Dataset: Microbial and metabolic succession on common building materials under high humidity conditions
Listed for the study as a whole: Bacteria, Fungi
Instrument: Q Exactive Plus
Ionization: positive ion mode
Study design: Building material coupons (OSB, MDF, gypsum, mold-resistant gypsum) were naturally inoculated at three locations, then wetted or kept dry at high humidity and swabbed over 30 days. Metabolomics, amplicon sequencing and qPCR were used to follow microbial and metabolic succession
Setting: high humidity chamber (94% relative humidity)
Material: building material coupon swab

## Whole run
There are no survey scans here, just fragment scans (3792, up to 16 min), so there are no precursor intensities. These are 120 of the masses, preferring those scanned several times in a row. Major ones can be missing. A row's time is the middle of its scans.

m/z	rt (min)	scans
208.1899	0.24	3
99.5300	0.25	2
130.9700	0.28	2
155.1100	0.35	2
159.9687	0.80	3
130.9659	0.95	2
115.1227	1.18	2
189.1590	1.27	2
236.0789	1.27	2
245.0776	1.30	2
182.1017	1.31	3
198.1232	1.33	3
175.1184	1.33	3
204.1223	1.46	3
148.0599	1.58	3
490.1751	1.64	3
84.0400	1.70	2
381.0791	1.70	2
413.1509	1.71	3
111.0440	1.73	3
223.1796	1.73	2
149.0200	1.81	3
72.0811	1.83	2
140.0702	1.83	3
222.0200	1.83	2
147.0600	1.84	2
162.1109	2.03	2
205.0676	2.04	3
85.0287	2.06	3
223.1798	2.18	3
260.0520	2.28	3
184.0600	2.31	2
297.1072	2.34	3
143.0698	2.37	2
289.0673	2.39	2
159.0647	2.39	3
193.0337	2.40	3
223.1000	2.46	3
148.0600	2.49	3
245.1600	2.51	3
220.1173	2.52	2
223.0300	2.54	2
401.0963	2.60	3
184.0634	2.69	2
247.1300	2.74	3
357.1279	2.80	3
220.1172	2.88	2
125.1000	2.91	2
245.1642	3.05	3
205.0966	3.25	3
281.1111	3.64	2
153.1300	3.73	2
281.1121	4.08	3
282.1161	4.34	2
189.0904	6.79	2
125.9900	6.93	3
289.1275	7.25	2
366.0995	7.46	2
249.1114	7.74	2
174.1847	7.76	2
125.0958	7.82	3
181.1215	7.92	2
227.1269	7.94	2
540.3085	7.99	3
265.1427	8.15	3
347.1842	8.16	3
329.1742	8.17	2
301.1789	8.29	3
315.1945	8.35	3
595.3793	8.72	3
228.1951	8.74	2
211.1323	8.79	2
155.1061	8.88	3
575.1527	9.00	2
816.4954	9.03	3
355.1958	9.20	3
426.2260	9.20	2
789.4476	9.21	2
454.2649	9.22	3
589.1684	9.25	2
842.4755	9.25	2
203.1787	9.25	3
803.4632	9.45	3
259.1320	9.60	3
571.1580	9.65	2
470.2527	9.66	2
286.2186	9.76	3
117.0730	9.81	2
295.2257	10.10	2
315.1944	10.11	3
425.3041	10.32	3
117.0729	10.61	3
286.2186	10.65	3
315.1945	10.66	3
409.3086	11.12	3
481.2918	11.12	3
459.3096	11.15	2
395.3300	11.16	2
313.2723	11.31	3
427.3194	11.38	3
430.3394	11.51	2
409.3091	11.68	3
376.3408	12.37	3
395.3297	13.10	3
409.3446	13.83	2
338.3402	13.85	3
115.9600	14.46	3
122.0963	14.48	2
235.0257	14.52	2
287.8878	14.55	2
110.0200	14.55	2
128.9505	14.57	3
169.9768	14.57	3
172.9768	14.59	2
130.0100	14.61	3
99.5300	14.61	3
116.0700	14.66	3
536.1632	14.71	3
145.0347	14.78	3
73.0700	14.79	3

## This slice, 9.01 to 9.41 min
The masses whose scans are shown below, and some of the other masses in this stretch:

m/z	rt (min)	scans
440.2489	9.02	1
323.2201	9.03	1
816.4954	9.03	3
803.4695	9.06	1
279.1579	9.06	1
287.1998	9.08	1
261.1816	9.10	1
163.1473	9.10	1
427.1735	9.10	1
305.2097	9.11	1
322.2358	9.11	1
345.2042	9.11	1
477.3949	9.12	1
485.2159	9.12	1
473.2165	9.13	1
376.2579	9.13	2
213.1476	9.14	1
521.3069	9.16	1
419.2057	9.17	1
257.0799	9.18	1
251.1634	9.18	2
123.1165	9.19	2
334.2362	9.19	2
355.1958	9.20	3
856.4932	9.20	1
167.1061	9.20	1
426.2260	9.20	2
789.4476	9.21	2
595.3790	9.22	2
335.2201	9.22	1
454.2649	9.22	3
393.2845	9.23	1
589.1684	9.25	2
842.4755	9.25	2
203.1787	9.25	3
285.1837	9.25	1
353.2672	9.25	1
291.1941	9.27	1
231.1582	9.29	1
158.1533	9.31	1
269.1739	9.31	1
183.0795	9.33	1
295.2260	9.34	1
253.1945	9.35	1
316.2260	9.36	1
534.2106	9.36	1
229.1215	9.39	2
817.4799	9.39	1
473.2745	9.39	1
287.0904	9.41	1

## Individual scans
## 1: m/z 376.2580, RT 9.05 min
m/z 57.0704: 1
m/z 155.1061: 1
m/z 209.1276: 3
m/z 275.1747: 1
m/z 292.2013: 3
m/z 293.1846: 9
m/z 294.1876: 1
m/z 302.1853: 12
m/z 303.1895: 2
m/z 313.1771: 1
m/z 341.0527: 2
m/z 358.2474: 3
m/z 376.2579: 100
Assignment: [M+H]+ of C21H33N3O3, probably CC(C)(C)C(=O)Nc1cc(NC(=O)C(C)(C)C)cc(NC(=O)C(C)(C)C)c1. (p = 0.76).
Ranked candidates for C21H33N3O3 [M+H]+:
  CC(C)(C)C(=O)Nc1cc(NC(=O)C(C)(C)C)cc(NC(=O)C(C)(C)C)c1: 76%
  none of these: 24%
Annotated peaks:
  376.2579 C21H34N3O3+ precursor
  358.2474 C21H32N3O2+ (H2O lost)
  302.1853 C17H24N3O2+ (C4H10O lost)
  293.1846 C16H25N2O3+ (C5H9N lost)
  292.2013 C16H26N3O2+ (C5H8O lost)
  275.1747 C16H23N2O2+
  209.1276 C11H17N2O2+
  155.1061 C9H15O2+
  57.0704 C4H9+

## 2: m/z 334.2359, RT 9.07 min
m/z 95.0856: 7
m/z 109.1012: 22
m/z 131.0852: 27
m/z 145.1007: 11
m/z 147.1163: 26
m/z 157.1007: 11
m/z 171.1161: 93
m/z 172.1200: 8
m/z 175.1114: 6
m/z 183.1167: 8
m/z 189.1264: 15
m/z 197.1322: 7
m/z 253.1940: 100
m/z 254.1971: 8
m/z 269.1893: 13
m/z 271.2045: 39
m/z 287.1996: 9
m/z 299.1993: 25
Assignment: C20H32NO3+; most likely C20H28O3 as [M+NH4]+. No structure assigned. (p = 0.98).
Ranked candidates for C20H28O3 [M+NH4]+:
  CC(C)(O)c1ccc2c(c1)CCC1C(C)(C(=O)O)CCCC21C: 28%
  Majusanic acid E, CC(CO)c1ccc2c(c1)CCC1C(C)(C(=O)O)CCCC21C: 4%
  none of these: 68%
Annotated peaks:
  299.1993 C20H27O2+ (H2O + NH3 lost)
  287.1996 C19H27O2+ (CH5NO lost)
  271.2045 C19H27O+ (CH5NO2 lost)
  269.1893 C19H25O+
  253.1940 C19H25+
  189.1264 C13H17O+
  183.1167 C14H15+
  175.1114 C12H15O+
  171.1161 C13H15+
  157.1007 C12H13+
  147.1163 C11H15+
  145.1007 C11H13+
  131.0852 C10H11+
  109.1012 C8H13+
  95.0856 C7H11+

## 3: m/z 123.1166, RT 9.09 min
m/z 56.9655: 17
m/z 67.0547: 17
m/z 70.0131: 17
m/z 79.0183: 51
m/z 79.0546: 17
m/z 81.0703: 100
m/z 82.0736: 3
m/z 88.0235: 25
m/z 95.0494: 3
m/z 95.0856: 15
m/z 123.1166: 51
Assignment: Ion formula C9H15+; adduct and structure open. May be an in-source fragment. (p = 0.94).
Annotated peaks:
  123.1166 C9H15+ precursor
  95.0856 C7H11+ (C2H4 lost)
  81.0703 C6H9+ (C3H6 lost)
  79.0546 C6H7+ (C3H8 lost)
  67.0547 C5H7+ (C4H8 lost)

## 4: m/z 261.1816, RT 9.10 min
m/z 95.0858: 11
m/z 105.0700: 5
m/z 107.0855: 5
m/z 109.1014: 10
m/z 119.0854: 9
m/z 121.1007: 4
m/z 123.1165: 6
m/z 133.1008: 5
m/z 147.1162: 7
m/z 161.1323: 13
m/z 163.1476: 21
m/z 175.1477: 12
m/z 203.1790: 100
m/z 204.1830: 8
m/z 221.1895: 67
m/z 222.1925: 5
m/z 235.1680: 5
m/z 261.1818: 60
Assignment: C15H26NaO2+; most likely C15H26O2 as [M+Na]+. No structure assigned. This ion alone may not settle the call. (p = 0.73).
Annotated peaks:
  261.1818 C15H26NaO2+ precursor
  221.1895 C15H25O+ (HNaO lost)
  203.1790 C15H23+
  175.1477 C13H19+
  163.1476 C12H19+ (C3H7NaO2 lost)
  161.1323 C12H17+
  147.1162 C11H15+
  133.1008 C10H13+
  123.1165 C9H15+
  119.0854 C9H11+
  109.1014 C8H13+
  107.0855 C8H11+
  105.0700 C8H9+
  95.0858 C7H11+

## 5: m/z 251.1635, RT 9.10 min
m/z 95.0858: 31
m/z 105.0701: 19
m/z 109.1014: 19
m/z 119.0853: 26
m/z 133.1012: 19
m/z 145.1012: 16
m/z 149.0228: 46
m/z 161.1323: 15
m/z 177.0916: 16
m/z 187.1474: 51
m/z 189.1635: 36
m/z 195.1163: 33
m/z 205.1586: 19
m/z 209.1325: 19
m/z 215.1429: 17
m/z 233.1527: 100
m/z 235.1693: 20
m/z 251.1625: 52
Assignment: C15H23O3+; most likely C15H22O3 as [M+H]+. No structure assigned. (p = 0.92). Likely class: Prenol lipids.
Annotated peaks:
  251.1625 C15H23O3+ precursor
  233.1527 C15H21O2+ (H2O lost)
  215.1429 C15H19O+ (2 H2O lost)
  205.1586 C14H21O+ (CH2O2 lost)
  189.1635 C14H21+ (CH2O3 lost)
  187.1474 C14H19+ (CH2O2 + H2O lost)
  177.0916 C11H13O2+ (C4H10O lost)
  161.1323 C12H17+ (C3H6O3 lost)
  145.1012 C11H13+
  133.1012 C10H13+
  119.0853 C9H11+
  109.1014 C8H13+
  105.0701 C8H9+
  95.0858 C7H11+

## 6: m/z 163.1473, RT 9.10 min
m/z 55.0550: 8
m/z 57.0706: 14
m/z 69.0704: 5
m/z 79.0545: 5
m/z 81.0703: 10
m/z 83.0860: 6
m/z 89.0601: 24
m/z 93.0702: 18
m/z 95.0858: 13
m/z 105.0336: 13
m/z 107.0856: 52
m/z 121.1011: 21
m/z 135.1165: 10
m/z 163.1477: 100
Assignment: Ion formula C12H19+; adduct and structure open. (p = 0.99).
Annotated peaks:
  163.1477 C12H19+ precursor
  135.1165 C10H15+ (C2H4 lost)
  121.1011 C9H13+ (C3H6 lost)
  107.0856 C8H11+ (C4H8 lost)
  95.0858 C7H11+ (C5H8 lost)
  93.0702 C7H9+ (C5H10 lost)
  83.0860 C6H11+ (C6H8 lost)
  81.0703 C6H9+ (C6H10 lost)
  79.0545 C6H7+ (C6H12 lost)
  69.0704 C5H9+ (C7H10 lost)
  57.0706 C4H9+
  55.0550 C4H7+

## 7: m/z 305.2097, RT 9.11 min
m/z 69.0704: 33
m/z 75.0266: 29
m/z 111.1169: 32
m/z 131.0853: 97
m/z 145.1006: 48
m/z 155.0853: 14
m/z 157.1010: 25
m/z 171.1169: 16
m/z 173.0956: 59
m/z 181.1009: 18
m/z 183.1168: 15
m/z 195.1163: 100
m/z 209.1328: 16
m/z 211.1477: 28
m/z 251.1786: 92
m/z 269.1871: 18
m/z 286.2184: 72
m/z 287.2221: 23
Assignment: C19H29O3+; most likely C19H28O3 as [M+H]+. No structure assigned. (p = 0.94).
Annotated peaks:
  251.1786 C19H23+ (3 H2O lost)
  211.1477 C16H19+
  209.1328 C16H17+
  173.0956 C12H13O+
  171.1169 C13H15+
  157.1010 C12H13+
  155.0853 C12H11+
  145.1006 C11H13+
  131.0853 C10H11+
  111.1169 C8H15+
  69.0704 C5H9+

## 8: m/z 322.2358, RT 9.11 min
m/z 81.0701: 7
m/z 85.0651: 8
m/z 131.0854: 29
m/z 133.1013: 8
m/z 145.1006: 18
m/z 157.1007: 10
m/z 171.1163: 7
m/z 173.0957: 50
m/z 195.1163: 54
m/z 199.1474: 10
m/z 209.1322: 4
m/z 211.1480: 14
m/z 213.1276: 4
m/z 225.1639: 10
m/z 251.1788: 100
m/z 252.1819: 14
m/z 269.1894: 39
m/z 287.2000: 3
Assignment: Comes out with scan 7, and the two masses fit one molecule, C19H28O3, as [M+H]+ there and [M+NH4]+ here. So this ion is probably C19H32NO3+.
Ranked candidates for C19H28O3 [M+NH4]+:
  7a hydroxy dhea, CC12CCC3C(C(O)C=C4CC(O)CCC43C)C1CCC2=O: 35%
  CC12CCC3C(CC=C4C(O)CCCC43CO)C1CCC2=O: 6%
  CC12CCC3C(CC(O)C4=CCCCC43CO)C1CCC2=O: 5%
  CC12CC(O)C3C(CC=C4CC(O)CCC43C)C1CCC2=O: 4%
  none of these: 50%
Annotated peaks:
  269.1894 C19H25O+ (2 H2O + NH3 lost)
  251.1788 C19H23+
  225.1639 C17H21+
  211.1480 C16H19+
  173.0957 C12H13O+
  171.1163 C13H15+
  157.1007 C12H13+
  145.1006 C11H13+
  133.1013 C10H13+
  131.0854 C10H11+
  85.0651 C5H9O+
  81.0701 C6H9+

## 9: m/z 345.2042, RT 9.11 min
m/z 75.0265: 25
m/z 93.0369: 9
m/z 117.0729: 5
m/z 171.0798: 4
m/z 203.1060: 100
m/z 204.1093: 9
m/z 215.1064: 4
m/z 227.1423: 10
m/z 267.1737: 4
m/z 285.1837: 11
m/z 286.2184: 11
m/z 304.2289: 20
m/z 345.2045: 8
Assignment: C21H29O4+; most likely C21H28O4 as [M+H]+. No structure assigned. (p = 0.94).
Ranked candidates for C21H28O4 [M+H]+:
  Methyl 15-hydroxy-7-oxodehydroabietate, COC(=O)C1(C)CCCC2(C)c3ccc(C(C)(C)O)cc3C(=O)CC12: 44%
  COC(=O)C1(C)CCCC2(C)c3cc(OC)c(C(C)=O)cc3CCC12: 10%
  COC(=O)C1(C)CCCC2(C)c3cc(O)c(C(C)C)cc3C(=O)CC12: 5%
  none of these: 41%
Annotated peaks:
  345.2045 C21H29O4+ precursor
  285.1837 C19H25O2+ (C2H4O2 lost)
  267.1737 C19H23O+ (C2H6O3 lost)
  227.1423 C16H19O+
  203.1060 C13H15O2+

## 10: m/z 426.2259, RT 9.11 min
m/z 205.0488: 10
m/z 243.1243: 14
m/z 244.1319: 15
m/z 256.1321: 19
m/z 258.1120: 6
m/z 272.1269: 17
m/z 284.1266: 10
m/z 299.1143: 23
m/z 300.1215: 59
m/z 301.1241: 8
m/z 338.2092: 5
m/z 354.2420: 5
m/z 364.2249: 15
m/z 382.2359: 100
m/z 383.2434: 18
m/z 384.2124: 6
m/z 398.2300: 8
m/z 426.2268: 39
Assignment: C25H32NO5+; most likely C25H31NO5 as [M+H]+. No structure assigned. (p = 0.76).
Ranked candidates for C25H31NO5 [M+H]+:
  7-(2-hydroxyethyl)-monascorubramine, CC=CC1=CC2=CC3=C(C(=O)CCCCCCC)C(=O)OC3(C)C(=O)C2=CN1CCO: 48%
  none of these: 52%
Annotated peaks:
  426.2268 C25H32NO5+ precursor
  382.2359 C24H32NO3+ (CO2 lost)
  354.2420 C23H32NO2+ (C2O3 lost)
  299.1143 C17H17NO4+•
  272.1269 C16H18NO3+
  258.1120 C15H16NO3+
  256.1321 C16H18NO2+
  243.1243 C15H17NO2+•
  205.0488 C11H9O4+

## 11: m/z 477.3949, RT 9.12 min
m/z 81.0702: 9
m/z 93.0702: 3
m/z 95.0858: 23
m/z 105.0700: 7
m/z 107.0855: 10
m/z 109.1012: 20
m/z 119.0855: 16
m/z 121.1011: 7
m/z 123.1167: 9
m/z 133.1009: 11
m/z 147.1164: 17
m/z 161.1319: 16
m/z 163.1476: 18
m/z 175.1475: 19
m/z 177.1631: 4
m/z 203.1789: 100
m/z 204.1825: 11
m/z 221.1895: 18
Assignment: Ion formula C30H53O4+; adduct and structure open. (p = 0.99).
Annotated peaks:
  221.1895 C15H25O+
  203.1789 C15H23+
  177.1631 C13H21+
  175.1475 C13H19+
  163.1476 C12H19+
  161.1319 C12H17+
  147.1164 C11H15+
  133.1009 C10H13+
  123.1167 C9H15+
  121.1011 C9H13+
  119.0855 C9H11+
  109.1012 C8H13+
  107.0855 C8H11+
  105.0700 C8H9+
  95.0858 C7H11+
  81.0702 C6H9+

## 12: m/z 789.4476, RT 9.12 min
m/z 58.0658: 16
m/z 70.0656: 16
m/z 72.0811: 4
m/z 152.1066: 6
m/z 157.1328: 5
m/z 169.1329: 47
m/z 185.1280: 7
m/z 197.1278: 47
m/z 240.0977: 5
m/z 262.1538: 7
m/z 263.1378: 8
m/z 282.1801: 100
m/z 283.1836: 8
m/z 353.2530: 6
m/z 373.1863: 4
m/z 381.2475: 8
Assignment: Best ion formula, uncertain: C38H61N8O10+. (p = 0.88).
Annotated peaks:
  381.2475 C18H37O8+
  282.1801 C14H24N3O3+
  240.0977 C10H14N3O4+
  197.1278 C10H17N2O2+
  185.1280 C9H17N2O2+
  169.1329 C9H17N2O+
  157.1328 C8H17N2O+
  152.1066 C9H14NO+
  70.0656 C4H8N+
  58.0658 C3H8N+

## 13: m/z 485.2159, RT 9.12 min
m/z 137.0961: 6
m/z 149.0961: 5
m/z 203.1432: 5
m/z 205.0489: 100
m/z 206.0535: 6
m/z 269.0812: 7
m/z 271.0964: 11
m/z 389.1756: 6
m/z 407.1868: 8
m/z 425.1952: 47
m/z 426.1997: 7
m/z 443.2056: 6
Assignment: C27H33O8+; most likely C27H32O8 as [M+H]+. No structure assigned. (p = 0.85).
Ranked candidates:
  Chrodrimanin B, CC(=O)OC1c2c3c(cc(O)c2C(=O)OC1C)OC1(C)C(O)CC2C(C)(C)C(=O)C=CC2(C)C1C3 as [M+H]+: 21%
  CC(=O)OC1c2c3c(cc(O)c2C(=O)OC1C)OC1(C)CCC2(O)C(C)(C)C4(O)CCC2(C)C1(C3)O4 as [M+H-H2O]+: 4%
  none of these: 75%
Annotated peaks:
  443.2056 C25H31O7+ (C2H2O lost)
  425.1952 C25H29O6+ (C2H4O2 lost)
  389.1756 C25H25O4+
  271.0964 C16H15O4+
  269.0812 C16H13O4+
  205.0489 C11H9O4+
  203.1432 C14H19O+
  149.0961 C10H13O+
  137.0961 C9H13O+

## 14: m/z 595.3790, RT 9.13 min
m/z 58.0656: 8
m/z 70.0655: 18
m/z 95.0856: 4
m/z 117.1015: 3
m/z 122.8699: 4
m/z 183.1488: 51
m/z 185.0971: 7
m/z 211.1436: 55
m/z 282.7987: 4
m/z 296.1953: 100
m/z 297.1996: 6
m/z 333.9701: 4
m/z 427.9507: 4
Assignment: C29H51N6O7+; most likely C29H50N6O7 as [M+H]+. No structure assigned. (p = 0.94).
Annotated peaks:
  296.1953 C13H24N6O2+•
  211.1436 C11H19N2O2+
  183.1488 C10H19N2O+
  95.0856 C7H11+
  70.0655 C4H8N+
  58.0656 C3H8N+

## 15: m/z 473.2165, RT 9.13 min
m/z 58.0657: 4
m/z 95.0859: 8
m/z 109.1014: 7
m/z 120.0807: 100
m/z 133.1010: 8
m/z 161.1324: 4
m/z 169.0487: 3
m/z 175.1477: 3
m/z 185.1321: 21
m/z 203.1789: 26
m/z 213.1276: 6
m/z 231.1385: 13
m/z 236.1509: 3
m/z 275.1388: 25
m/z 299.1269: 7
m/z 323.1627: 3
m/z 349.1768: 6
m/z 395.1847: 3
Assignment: Small ions: 133.1010 C10H13+, 120.0807 C8H10N+, 109.1014 C8H13+, 95.0859 C7H11+. Possible markers: 120.0807 (phenylalanine immonium). Formula candidates: C27H29N4O4+ 0.15. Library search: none.

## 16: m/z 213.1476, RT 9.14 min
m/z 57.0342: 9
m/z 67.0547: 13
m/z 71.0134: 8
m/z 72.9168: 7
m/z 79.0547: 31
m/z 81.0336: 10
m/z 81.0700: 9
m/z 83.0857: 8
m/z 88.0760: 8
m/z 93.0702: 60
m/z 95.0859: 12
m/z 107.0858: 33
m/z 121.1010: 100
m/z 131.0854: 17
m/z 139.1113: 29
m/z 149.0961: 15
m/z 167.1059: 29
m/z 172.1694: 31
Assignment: C12H21O3+; most likely C12H20O3 as [M+H]+. No structure assigned. (p = 0.96).
Annotated peaks:
  167.1059 C10H15O2+ (C2H6O lost)
  149.0961 C10H13O+
  139.1113 C9H15O+ (C3H6O2 lost)
  131.0854 C10H11+
  121.1010 C9H13+ (C3H8O3 lost)
  107.0858 C8H11+
  95.0859 C7H11+
  93.0702 C7H9+
  83.0857 C6H11+
  81.0700 C6H9+
  81.0336 C5H5O+
  79.0547 C6H7+
  71.0134 C3H3O2+
  67.0547 C5H7+
  57.0342 C3H5O+

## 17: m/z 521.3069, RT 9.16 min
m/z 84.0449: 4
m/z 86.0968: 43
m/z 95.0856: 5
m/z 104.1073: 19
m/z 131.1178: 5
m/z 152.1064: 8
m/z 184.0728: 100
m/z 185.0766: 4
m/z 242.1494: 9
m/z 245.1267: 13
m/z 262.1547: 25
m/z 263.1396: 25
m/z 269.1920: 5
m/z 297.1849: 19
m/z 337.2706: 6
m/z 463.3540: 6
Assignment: Small ions: 131.1178 C6H15N2O+, 104.1073 C5H14NO+, 95.0856 C7H11+, 86.0968 C5H12N+. Possible markers: 104.1073 (choline). Formula candidates: C25H41N6O6+ 0.09. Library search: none.

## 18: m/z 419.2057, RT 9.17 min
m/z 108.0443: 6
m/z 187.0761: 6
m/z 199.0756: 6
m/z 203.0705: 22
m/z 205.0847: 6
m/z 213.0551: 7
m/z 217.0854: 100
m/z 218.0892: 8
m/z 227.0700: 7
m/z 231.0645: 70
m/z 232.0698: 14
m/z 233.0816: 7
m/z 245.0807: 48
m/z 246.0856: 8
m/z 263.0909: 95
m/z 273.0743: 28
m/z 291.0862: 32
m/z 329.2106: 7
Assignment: Small ions: 108.0443 C6H6NO+. Formula: undetermined. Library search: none.

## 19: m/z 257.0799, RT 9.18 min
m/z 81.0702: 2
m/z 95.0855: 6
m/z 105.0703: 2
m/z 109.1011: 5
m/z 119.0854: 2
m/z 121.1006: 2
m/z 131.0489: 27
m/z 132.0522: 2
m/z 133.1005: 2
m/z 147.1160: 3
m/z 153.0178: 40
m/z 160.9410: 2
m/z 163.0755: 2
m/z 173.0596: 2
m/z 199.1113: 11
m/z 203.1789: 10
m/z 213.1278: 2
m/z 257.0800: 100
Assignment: Ion formula C15H13O4+; adduct and structure open. May be an in-source fragment. (p = 1.00).
Annotated peaks:
  257.0800 C15H13O4+ precursor
  173.0596 C11H9O2+ (C4H4O2 lost)
  153.0178 C7H5O4+
  131.0489 C9H7O+

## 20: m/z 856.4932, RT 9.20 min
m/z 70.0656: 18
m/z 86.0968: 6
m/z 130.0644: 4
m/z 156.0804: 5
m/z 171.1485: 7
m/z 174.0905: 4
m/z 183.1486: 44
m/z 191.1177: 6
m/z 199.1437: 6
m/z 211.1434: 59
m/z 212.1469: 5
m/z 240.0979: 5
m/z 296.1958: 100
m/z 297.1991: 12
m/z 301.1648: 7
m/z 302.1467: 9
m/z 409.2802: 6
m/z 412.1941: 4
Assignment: Small ions: 86.0968 C5H12N+, 70.0656 C4H8N+. Possible markers: 70.0656 (proline immonium). Formula: undetermined. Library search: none.

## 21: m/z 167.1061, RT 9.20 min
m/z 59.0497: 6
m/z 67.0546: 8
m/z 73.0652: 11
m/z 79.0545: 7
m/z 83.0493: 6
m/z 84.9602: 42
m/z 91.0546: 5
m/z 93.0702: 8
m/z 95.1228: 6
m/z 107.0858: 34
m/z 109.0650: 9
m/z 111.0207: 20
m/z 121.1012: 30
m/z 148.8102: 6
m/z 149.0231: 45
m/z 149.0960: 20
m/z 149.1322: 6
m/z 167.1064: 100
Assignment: C10H15O2+; most likely C10H14O2 as [M+H]+. No structure assigned. (p = 0.79).
Ranked candidates for C10H14O2 [M+H]+:
  C=C(C)C1CC(=O)C2(C)OC2C1: 18%
  Nepetalactone, CC1=COC(=O)C2C(C)CCC12: 11%
  Wine lactone, CC1=CC2OC(=O)C(C)C2CC1: 7%
  none of these: 64%
Annotated peaks:
  167.1064 C10H15O2+ precursor
  149.0960 C10H13O+ (H2O lost)
  121.1012 C9H13+ (CH2O2 lost)
  109.0650 C7H9O+ (C3H6O lost)
  107.0858 C8H11+ (C2H4O2 lost)
  93.0702 C7H9+ (C3H6O2 lost)
  91.0546 C7H7+ (C3H8O2 lost)
  83.0493 C5H7O+ (C5H8O lost)
  79.0545 C6H7+ (C4H8O2 lost)
  73.0652 C4H9O+ (C6H6O lost)
  67.0546 C5H7+
  59.0497 C3H7O+

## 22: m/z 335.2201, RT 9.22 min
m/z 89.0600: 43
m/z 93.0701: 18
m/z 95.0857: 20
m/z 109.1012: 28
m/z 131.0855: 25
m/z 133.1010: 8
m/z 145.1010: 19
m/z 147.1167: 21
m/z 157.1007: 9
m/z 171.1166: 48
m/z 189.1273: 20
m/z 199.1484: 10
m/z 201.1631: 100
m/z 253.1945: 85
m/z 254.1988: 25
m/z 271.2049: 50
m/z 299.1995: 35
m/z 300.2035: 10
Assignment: Ion formula C20H31O4+; adduct and structure open. (p = 1.00).
Annotated peaks:
  299.1995 C20H27O2+ (2 H2O lost)
  271.2049 C19H27O+ (CH2O2 + H2O lost)
  253.1945 C19H25+
  201.1631 C15H21+
  199.1484 C15H19+
  189.1273 C13H17O+
  171.1166 C13H15+
  157.1007 C12H13+
  147.1167 C11H15+
  145.1010 C11H13+
  133.1010 C10H13+
  131.0855 C10H11+
  109.1012 C8H13+
  95.0857 C7H11+
  93.0701 C7H9+

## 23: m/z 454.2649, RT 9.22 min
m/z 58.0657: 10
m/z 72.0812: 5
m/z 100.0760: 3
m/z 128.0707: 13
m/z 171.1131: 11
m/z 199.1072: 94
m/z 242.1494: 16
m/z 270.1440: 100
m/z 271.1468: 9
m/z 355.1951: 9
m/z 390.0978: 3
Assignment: Small ions: 171.1131 C8H15N2O2+, 128.0707 C6H10NO2+, 72.0812 C4H10N+, 58.0657 C3H8N+. Formula candidates: C21H36N5O6+ 0.12. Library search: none.

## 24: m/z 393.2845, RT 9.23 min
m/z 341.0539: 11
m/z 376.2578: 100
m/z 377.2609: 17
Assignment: Best ion formula, uncertain: C21H37N4O3+. (p = 0.64).
Ranked candidates for C21H33N3O3 [M+NH4]+:
  CC(C)(C)C(=O)Nc1cc(NC(=O)C(C)(C)C)cc(NC(=O)C(C)(C)C)c1: 25%
  none of these: 75%
Annotated peaks:
  376.2578 C21H34N3O3+ (NH3 lost)

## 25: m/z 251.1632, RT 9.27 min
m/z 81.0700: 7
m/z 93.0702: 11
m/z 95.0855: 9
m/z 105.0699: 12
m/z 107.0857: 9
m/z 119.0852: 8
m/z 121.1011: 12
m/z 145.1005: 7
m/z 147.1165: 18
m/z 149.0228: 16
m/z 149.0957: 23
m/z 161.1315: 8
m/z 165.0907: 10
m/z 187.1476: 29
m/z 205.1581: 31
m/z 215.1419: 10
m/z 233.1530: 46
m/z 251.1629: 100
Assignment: Ion formula C15H23O3+; adduct and structure open. (p = 1.00).
Annotated peaks:
  251.1629 C15H23O3+ precursor
  233.1530 C15H21O2+ (H2O lost)
  215.1419 C15H19O+ (2 H2O lost)
  205.1581 C14H21O+ (CH2O2 lost)
  187.1476 C14H19+ (CH2O2 + H2O lost)
  165.0907 C10H13O2+ (C5H10O lost)
  161.1315 C12H17+ (C3H6O3 lost)
  149.0957 C10H13O+
  147.1165 C11H15+
  145.1005 C11H13+
  121.1011 C9H13+
  119.0852 C9H11+
  107.0857 C8H11+
  105.0699 C8H9+
  95.0855 C7H11+
  93.0702 C7H9+
  81.0700 C6H9+

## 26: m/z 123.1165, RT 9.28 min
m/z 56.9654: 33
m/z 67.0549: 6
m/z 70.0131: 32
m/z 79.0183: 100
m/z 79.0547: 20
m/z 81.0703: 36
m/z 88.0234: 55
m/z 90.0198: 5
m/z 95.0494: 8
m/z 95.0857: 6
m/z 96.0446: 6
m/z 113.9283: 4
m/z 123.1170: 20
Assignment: Best ion formula, uncertain: C9H15+. May be an in-source fragment. Much of the strong signal is not assigned to this ion.

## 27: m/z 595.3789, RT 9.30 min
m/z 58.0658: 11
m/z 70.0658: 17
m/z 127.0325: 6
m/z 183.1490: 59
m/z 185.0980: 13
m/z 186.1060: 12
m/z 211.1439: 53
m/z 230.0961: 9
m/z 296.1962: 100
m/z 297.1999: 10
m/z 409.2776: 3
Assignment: C29H51N6O7+; most likely C29H50N6O7 as [M+H]+. No structure assigned. (p = 0.93).
Annotated peaks:
  296.1962 C15H26N3O3+
  230.0961 C17H12N+
  211.1439 C11H19N2O2+
  183.1490 C10H19N2O+
  70.0658 C4H8N+
  58.0658 C3H8N+

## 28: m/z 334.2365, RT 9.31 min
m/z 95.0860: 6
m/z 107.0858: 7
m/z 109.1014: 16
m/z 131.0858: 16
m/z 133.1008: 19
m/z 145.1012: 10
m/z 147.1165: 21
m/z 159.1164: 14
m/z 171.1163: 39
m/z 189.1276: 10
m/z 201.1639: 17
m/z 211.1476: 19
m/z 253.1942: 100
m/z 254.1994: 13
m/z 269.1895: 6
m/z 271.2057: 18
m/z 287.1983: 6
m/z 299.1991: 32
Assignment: C20H32NO3+; most likely C20H28O3 as [M+NH4]+. No structure assigned. (p = 0.96).
Ranked candidates for C20H28O3 [M+NH4]+:
  CC(C)(O)c1ccc2c(c1)CCC1C(C)(C(=O)O)CCCC21C: 28%
  Majusanic acid E, CC(CO)c1ccc2c(c1)CCC1C(C)(C(=O)O)CCCC21C: 4%
  none of these: 68%
Annotated peaks:
  299.1991 C20H27O2+ (H2O + NH3 lost)
  271.2057 C19H27O+ (CH5NO2 lost)
  269.1895 C19H25O+
  253.1942 C19H25+
  201.1639 C15H21+
  189.1276 C13H17O+
  171.1163 C13H15+
  159.1164 C12H15+
  147.1165 C11H15+
  145.1012 C11H13+
  133.1008 C10H13+
  131.0858 C10H11+
  109.1014 C8H13+
  107.0858 C8H11+
  95.0860 C7H11+

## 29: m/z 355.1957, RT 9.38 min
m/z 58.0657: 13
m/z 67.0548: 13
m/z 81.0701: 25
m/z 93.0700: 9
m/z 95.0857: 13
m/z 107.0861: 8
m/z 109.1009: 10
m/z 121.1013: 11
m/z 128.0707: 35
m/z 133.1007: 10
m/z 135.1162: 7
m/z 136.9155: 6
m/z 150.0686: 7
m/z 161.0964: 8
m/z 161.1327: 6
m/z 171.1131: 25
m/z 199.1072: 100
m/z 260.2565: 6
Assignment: Small ions: 171.1131 C8H15N2O2+, 161.1327 C12H17+, 135.1162 C10H15+, 133.1007 C10H13+, 128.0707 C6H10NO2+, 121.1013 C9H13+, 109.1009 C8H13+, 107.0861 C8H11+, 95.0857 C7H11+, 93.0700 C7H9+, 81.0701 C6H9+, 67.0548 C5H7+, 58.0657 C3H8N+. Formula candidates: C16H27N4O5+ 0.12. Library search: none.

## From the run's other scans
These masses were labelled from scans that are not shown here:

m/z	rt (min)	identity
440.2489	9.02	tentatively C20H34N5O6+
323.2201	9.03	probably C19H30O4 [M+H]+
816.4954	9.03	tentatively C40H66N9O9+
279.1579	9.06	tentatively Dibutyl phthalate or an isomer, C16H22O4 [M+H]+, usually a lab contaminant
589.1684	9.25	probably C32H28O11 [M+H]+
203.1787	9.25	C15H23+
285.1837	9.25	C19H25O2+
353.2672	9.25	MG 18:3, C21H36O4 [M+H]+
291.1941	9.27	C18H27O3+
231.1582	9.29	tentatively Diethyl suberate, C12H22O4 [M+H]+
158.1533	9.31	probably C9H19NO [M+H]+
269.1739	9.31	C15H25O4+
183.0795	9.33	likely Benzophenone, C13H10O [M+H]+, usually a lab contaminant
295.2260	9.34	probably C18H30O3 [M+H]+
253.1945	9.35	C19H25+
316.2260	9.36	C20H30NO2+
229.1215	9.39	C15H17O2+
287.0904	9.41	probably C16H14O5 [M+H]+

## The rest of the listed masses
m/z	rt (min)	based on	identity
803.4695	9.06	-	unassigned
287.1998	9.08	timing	probably [M+H-H2O]+ of the molecule that gives 322.2358 (C19H28O3)
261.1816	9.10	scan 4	probably C15H26O2 [M+Na]+
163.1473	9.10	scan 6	C12H19+
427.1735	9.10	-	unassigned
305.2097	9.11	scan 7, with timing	probably [M+H]+ of the molecule that gives 322.2358 (C19H28O3)
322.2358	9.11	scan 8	probably C19H28O3 [M+NH4]+
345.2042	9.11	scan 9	probably C21H28O4 [M+H]+
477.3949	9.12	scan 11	C30H53O4+
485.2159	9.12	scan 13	probably C27H32O8 [M+H]+
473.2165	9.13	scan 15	unassigned
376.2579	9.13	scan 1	likely CC(C)(C)C(=O)Nc1cc(NC(=O)C(C)(C)C)cc(NC(=O)C(C)(C)C)c1, C21H33N3O3 [M+H]+, usually a lab contaminant
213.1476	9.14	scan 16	probably C12H20O3 [M+H]+
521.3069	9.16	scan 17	unassigned
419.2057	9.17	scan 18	unassigned
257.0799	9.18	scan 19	C15H13O4+
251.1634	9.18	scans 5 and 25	probably C15H22O3 [M+H]+
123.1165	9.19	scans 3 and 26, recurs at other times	probably C9H15+ (perhaps background, or a peak's tail)
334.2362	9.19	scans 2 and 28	probably C20H28O3 [M+NH4]+
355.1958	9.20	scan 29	unassigned
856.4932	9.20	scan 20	unassigned
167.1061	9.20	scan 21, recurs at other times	probably C10H14O2 [M+H]+ (perhaps background, or a peak's tail)
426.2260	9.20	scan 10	probably C25H31NO5 [M+H]+
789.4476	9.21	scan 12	tentatively C38H61N8O10+
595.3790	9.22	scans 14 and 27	probably C29H50N6O7 [M+H]+
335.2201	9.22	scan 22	C20H31O4+
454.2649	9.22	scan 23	unassigned
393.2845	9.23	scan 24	tentatively C21H37N4O3+
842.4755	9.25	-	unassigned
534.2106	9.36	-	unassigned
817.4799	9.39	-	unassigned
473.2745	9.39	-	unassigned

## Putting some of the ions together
- At 9.11 min, 3 masses probably come from one molecule, C19H28O3: 322.2358 [M+NH4]+, 305.2097 [M+H]+ and 287.1998 [M+H-H2O]+.